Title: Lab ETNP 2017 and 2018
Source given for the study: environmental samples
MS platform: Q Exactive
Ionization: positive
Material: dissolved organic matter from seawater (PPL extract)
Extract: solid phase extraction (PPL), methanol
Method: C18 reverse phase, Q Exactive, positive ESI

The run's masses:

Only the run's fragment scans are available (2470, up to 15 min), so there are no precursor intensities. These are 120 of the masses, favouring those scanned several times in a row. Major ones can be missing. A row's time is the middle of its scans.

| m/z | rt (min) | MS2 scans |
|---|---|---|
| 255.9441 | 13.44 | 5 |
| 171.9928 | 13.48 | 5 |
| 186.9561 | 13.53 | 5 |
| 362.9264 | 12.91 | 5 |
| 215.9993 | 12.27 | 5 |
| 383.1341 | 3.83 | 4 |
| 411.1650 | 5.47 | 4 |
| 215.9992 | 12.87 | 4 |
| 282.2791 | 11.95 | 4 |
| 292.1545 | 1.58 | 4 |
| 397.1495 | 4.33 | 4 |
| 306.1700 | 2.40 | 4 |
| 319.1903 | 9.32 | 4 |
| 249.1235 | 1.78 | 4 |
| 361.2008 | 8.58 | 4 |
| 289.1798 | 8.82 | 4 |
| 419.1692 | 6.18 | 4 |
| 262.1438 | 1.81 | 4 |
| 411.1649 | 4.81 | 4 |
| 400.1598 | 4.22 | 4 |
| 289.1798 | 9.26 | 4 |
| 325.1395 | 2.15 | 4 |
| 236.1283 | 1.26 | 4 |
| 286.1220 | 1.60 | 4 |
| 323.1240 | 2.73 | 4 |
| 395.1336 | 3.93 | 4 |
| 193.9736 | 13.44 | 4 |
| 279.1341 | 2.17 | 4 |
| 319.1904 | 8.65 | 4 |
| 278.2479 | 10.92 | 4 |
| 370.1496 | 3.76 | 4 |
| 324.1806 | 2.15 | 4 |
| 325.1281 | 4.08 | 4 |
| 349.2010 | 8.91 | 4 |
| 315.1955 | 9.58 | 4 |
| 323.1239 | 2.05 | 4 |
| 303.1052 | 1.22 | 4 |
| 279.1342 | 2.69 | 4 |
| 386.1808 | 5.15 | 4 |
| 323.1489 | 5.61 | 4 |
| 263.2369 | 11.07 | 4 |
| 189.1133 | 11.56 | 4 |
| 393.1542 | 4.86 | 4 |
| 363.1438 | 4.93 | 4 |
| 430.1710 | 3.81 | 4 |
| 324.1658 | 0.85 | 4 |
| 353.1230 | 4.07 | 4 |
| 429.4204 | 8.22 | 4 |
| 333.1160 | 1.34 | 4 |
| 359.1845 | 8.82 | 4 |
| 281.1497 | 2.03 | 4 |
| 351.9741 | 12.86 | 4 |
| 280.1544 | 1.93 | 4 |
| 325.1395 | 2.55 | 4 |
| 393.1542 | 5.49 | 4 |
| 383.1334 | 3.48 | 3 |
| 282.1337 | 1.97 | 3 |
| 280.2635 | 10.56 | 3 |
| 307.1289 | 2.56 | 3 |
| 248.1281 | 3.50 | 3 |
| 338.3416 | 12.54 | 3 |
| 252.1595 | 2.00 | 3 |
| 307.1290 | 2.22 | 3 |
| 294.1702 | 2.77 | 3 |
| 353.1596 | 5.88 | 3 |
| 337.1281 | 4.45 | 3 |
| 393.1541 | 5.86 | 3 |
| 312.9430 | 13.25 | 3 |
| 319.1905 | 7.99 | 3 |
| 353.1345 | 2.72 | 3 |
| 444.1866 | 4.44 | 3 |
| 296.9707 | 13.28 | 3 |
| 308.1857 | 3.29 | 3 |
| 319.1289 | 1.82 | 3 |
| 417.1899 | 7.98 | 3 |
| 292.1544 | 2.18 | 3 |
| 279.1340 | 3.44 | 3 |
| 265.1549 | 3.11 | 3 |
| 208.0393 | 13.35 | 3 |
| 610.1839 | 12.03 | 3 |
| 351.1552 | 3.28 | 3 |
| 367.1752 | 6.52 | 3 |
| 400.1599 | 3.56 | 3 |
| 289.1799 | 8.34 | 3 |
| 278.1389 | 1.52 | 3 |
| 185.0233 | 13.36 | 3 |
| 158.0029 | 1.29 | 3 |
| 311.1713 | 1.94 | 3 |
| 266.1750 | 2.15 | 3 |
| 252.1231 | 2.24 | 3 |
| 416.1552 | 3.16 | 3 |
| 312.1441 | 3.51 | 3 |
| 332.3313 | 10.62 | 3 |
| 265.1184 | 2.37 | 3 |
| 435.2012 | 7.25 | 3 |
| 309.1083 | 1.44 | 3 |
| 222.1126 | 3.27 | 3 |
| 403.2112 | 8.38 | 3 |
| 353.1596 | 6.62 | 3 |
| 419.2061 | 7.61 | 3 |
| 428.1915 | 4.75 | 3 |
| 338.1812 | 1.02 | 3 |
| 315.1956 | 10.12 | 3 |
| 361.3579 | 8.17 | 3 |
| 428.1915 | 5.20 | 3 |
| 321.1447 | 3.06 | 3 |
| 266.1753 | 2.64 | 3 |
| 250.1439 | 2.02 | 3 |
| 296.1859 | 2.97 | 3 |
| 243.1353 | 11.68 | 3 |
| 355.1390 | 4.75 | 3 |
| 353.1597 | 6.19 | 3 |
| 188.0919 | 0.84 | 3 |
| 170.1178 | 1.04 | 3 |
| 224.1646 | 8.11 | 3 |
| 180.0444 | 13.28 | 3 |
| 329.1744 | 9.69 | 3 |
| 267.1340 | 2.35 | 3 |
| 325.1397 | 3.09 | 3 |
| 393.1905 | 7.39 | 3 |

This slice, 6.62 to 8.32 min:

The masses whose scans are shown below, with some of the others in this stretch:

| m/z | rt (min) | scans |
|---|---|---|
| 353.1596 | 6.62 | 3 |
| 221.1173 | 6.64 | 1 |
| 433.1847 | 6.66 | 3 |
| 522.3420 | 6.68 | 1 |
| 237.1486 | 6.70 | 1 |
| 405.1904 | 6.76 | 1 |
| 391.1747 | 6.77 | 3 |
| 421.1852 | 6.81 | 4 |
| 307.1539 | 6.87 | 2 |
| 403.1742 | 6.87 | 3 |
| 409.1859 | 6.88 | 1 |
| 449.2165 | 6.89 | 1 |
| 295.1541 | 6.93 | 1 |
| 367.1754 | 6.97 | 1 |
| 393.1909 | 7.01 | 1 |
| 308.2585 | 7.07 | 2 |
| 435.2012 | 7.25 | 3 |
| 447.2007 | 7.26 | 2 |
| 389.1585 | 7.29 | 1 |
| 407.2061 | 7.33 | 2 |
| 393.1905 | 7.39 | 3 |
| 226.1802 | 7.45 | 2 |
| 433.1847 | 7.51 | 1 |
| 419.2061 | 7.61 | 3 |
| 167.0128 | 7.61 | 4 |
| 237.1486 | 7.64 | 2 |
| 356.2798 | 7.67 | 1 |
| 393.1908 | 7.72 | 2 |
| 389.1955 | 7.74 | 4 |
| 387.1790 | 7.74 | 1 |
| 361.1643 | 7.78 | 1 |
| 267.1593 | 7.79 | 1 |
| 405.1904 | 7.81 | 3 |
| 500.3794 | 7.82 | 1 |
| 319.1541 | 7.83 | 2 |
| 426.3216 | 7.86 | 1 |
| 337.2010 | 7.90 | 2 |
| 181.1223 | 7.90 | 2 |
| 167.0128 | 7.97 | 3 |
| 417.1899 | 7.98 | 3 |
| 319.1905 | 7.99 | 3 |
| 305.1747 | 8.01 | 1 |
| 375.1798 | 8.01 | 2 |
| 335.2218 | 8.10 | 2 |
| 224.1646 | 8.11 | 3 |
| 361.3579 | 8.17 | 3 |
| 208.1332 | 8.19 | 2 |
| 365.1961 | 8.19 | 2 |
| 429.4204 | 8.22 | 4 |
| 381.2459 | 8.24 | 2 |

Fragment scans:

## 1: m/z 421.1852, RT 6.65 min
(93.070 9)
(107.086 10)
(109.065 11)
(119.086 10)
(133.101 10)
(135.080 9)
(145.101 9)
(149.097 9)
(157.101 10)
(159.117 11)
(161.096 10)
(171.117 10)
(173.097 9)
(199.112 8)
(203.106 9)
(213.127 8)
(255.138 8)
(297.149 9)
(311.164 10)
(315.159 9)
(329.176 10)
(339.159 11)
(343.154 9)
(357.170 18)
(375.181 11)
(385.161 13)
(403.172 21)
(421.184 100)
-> Fragments: 375.181 C21H27O6+, 357.170 C21H25O5+, 339.159 C21H23O4+, 159.117 C12H15+, 119.086 C9H11+, 109.065 C7H9O+. Ion C22H29O8+, likely [M+H]+ of C22H28O8; structure open.
Chance of each structure for C22H28O8 [M+H]+:
  CC1CC12C(=O)C1=C(C(=O)C2O)C2(C)CCCC(C)(CC(=O)O)C2C(O)C1OC=O, p=0.10
  none of these, p=0.90

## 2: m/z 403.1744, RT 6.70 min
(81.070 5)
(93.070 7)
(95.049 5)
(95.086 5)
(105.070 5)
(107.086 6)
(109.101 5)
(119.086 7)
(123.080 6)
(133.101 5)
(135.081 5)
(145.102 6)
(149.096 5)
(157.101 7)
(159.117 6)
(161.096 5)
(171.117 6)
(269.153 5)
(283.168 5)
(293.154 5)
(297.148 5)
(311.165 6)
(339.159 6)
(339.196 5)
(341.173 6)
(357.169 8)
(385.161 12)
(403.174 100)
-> Assigned ions: 157.101 C12H13+, 119.086 C9H11+, 93.070 C7H9+. Tentative composition C22H27O7+.

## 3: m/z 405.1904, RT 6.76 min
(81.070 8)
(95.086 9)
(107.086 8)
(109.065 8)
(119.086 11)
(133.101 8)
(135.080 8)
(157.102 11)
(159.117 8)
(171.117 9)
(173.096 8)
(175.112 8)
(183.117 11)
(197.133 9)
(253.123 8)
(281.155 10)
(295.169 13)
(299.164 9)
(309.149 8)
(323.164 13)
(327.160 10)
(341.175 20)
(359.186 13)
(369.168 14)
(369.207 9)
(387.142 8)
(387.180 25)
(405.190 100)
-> Ion C22H29O7+, likely [M+H]+ of C22H28O7; structure open.

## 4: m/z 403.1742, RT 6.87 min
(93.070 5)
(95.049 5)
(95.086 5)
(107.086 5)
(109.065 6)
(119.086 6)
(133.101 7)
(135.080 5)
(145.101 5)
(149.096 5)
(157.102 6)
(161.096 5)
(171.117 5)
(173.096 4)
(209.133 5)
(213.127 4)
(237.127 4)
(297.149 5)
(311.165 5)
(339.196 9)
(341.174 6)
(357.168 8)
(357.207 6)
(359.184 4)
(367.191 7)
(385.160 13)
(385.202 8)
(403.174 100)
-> Fragment formulas: 133.101 C10H13+, 109.065 C7H9O+. Tentative composition C22H27O7+.

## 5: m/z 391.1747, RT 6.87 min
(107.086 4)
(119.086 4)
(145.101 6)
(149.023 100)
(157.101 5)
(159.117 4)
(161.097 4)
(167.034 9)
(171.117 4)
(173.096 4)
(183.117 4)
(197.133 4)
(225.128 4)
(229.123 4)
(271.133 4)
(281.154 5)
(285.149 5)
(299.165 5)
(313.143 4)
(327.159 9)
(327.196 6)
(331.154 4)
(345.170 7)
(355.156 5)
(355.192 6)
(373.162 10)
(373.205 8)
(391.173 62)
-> Assigned ions: 167.034 C8H7O4+, 149.023 C8H5O3+. Ion C21H27O7+, likely [M+H]+ of C21H26O7; structure open.

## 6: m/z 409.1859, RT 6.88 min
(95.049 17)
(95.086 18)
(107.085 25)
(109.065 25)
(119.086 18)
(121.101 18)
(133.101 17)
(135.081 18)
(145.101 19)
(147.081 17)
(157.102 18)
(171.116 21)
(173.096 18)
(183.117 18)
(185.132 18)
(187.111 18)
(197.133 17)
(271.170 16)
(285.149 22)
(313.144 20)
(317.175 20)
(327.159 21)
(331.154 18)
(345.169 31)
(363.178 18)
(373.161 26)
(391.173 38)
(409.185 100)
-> Peaks explained: 345.169 C20H25O5+, 285.149 C18H21O3+, 109.065 C7H9O+, 107.085 C8H11+. Ion C21H29O8+, likely [M+H]+ of C21H28O8; structure open.

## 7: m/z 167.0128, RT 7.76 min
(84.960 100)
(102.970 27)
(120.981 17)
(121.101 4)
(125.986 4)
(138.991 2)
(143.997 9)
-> Likely inorganic or metal-containing ion.

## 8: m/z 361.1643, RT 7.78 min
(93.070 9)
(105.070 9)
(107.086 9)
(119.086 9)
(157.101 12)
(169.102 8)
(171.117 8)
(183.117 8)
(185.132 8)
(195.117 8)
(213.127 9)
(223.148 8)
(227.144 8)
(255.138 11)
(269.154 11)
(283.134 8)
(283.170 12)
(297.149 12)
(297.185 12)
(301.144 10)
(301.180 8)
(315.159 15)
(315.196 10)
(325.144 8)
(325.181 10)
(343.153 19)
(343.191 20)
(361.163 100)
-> Fragment formulas: 315.159 C19H23O4+, 283.170 C19H23O2+. Ion C20H25O6+, likely [M+H]+ of C20H24O6; structure open.

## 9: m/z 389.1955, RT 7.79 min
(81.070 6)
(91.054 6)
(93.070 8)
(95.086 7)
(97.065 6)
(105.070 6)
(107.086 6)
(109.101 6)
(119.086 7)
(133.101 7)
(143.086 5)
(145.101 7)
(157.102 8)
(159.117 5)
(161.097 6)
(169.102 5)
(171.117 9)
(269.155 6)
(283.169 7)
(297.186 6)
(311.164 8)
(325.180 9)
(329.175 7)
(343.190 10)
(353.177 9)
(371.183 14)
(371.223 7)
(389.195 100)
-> Fragment formulas: 343.190 C21H27O4+, 325.180 C21H25O3+, 171.117 C13H15+, 93.070 C7H9+. Tentative composition C22H29O6+.

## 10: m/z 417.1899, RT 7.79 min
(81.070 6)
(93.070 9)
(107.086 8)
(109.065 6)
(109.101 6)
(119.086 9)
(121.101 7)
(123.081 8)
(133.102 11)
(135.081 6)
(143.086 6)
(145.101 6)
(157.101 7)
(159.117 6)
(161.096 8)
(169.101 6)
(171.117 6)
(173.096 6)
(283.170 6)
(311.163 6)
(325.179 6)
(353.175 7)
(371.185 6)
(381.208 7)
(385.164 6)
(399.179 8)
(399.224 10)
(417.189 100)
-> Assigned ions: 133.102 C10H13+, 119.086 C9H11+, 93.070 C7H9+. Tentative composition C21H30NaO7+.

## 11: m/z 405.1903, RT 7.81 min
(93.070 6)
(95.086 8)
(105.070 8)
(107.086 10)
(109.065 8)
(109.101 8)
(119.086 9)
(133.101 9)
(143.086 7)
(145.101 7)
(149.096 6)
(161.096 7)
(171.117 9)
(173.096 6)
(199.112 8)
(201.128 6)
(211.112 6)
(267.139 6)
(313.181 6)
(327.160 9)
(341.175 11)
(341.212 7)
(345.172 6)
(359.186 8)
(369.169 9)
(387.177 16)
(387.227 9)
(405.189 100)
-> Assigned product ions: 341.175 C21H25O4+, 171.117 C13H15+, 107.086 C8H11+. Ion C22H29O7+, likely [M+H]+ of C22H28O7; structure open.

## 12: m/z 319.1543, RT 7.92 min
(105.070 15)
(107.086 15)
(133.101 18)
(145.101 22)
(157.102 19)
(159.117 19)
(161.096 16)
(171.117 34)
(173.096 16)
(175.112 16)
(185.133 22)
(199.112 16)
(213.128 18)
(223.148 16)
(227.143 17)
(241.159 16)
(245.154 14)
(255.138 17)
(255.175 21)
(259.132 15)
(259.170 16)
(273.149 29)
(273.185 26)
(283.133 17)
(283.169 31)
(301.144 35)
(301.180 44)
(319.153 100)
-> Peaks explained: 301.144 C18H21O4+, 273.149 C17H21O3+, 171.117 C13H15+. Ion formula C18H23O5+; adduct and structure open.

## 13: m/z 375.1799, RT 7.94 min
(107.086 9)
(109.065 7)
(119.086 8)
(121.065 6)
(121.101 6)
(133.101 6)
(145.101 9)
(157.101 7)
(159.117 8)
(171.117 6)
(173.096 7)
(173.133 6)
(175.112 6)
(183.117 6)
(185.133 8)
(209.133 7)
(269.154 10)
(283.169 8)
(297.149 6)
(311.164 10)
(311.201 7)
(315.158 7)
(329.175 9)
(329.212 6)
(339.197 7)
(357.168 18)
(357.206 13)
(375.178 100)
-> Fragments: 329.175 C20H25O4+, 311.164 C20H23O3+, 269.154 C18H21O2+. Ion formula C21H27O6+; adduct and structure open.

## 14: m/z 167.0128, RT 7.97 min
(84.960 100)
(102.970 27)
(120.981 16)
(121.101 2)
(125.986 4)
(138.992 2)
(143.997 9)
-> Likely inorganic or metal-containing ion.

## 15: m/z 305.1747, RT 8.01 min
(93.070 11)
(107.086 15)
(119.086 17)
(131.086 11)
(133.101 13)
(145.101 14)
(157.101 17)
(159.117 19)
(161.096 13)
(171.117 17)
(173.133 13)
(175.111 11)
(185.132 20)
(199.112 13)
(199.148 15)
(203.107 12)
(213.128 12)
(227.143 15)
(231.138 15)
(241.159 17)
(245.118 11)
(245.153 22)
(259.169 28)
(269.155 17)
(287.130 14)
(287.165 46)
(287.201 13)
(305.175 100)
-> Assigned product ions: 259.169 C17H23O2+, 245.153 C16H21O2+, 241.159 C17H21O+, 185.132 C14H17+, 159.117 C12H15+, 157.101 C12H13+. Ion formula C18H25O4+; adduct and structure open.

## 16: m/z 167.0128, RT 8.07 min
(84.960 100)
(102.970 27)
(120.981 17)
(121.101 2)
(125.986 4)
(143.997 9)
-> Likely inorganic or metal-containing ion.

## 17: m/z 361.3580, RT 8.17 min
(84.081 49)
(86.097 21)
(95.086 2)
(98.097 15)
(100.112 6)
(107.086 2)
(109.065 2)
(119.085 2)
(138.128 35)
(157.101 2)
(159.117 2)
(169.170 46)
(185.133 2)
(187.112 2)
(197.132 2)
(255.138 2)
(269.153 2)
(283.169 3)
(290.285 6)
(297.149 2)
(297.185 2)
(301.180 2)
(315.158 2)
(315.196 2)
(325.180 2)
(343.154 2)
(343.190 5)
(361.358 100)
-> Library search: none. Tentative formulas, best first: C24H45N2+ 0.53. Assuming C24H45N2+: assigned product ions: 169.170 C10H21N2+, 84.081 C5H10N+.

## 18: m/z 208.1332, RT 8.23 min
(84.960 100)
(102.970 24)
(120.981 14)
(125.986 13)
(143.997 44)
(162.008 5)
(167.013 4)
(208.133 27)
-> Tentative composition C12H18NO2+. Some main peaks are unassigned, so the spectrum may be mixed.

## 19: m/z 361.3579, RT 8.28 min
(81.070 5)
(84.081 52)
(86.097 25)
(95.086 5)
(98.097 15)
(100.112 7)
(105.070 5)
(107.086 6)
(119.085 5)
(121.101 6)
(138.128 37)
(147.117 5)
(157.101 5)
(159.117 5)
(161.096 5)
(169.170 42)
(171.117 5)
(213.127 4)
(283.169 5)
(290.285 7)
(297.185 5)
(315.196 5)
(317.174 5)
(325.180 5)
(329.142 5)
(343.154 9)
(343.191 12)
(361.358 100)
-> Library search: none. Tentative formulas, best first: C24H45N2+ 0.44. Fragments with one fitting formula: 169.170 C10H21N2+, 138.128 C9H16N+, 98.097 C6H12N+, 86.097 C5H12N+, 84.081 C5H10N+.

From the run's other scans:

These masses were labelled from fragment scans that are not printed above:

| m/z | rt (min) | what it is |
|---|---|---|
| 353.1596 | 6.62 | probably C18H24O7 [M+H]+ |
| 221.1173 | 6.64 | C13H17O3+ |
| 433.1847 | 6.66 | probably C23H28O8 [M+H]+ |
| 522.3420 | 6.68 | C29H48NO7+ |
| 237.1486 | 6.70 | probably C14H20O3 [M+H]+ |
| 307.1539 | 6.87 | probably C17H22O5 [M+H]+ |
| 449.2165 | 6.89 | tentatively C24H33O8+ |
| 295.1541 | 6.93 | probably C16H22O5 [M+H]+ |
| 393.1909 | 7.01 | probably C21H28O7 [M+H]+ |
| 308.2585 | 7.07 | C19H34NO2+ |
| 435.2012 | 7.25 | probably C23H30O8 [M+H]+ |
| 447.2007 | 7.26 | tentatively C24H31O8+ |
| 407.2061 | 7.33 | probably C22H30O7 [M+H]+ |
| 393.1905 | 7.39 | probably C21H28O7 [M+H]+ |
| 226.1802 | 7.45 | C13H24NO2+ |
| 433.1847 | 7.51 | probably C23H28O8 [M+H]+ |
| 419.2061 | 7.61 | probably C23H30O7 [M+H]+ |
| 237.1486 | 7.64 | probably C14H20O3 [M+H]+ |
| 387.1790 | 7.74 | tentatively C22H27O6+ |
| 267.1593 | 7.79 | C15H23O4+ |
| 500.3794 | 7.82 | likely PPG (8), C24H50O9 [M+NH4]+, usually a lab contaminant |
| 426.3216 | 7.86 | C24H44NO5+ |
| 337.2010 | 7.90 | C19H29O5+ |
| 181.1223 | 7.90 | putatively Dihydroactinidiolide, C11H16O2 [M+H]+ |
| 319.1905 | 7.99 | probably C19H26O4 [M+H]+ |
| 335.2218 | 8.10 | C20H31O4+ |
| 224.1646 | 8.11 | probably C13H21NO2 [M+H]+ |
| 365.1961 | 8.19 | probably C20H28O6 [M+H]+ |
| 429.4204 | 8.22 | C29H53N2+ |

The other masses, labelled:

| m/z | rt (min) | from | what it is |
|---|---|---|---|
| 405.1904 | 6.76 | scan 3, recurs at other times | probably C22H28O7 [M+H]+ (perhaps background, or a peak's tail) |
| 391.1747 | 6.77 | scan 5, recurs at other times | probably C21H26O7 [M+H]+ (perhaps background, or a peak's tail) |
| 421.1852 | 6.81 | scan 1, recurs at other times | probably C22H28O8 [M+H]+ (perhaps background, or a peak's tail) |
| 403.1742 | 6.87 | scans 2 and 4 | tentatively C22H27O7+ |
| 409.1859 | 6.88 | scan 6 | probably C21H28O8 [M+H]+ |
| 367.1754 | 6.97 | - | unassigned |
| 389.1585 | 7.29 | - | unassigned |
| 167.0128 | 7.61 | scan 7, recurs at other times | probably an inorganic or metal-containing ion (perhaps background, or a peak's tail) |
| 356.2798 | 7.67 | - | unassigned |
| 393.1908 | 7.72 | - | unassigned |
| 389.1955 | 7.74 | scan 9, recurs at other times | tentatively C22H29O6+ (perhaps background, or a peak's tail) |
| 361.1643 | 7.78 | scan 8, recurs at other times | probably C20H24O6 [M+H]+ (perhaps background, or a peak's tail) |
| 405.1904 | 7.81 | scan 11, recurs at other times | probably C22H28O7 [M+H]+ (perhaps background, or a peak's tail) |
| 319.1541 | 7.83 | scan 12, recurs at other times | C18H23O5+ (perhaps background, or a peak's tail) |
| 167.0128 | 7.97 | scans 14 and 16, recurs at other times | probably an inorganic or metal-containing ion (perhaps background, or a peak's tail) |
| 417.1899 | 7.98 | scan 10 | tentatively C21H30NaO7+ |
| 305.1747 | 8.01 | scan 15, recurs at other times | C18H25O4+ (perhaps background, or a peak's tail) |
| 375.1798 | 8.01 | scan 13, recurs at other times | C21H27O6+ (perhaps background, or a peak's tail) |
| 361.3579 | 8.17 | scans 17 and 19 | unassigned |
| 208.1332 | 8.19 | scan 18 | tentatively C12H18NO2+ (the spectrum may be mixed) |
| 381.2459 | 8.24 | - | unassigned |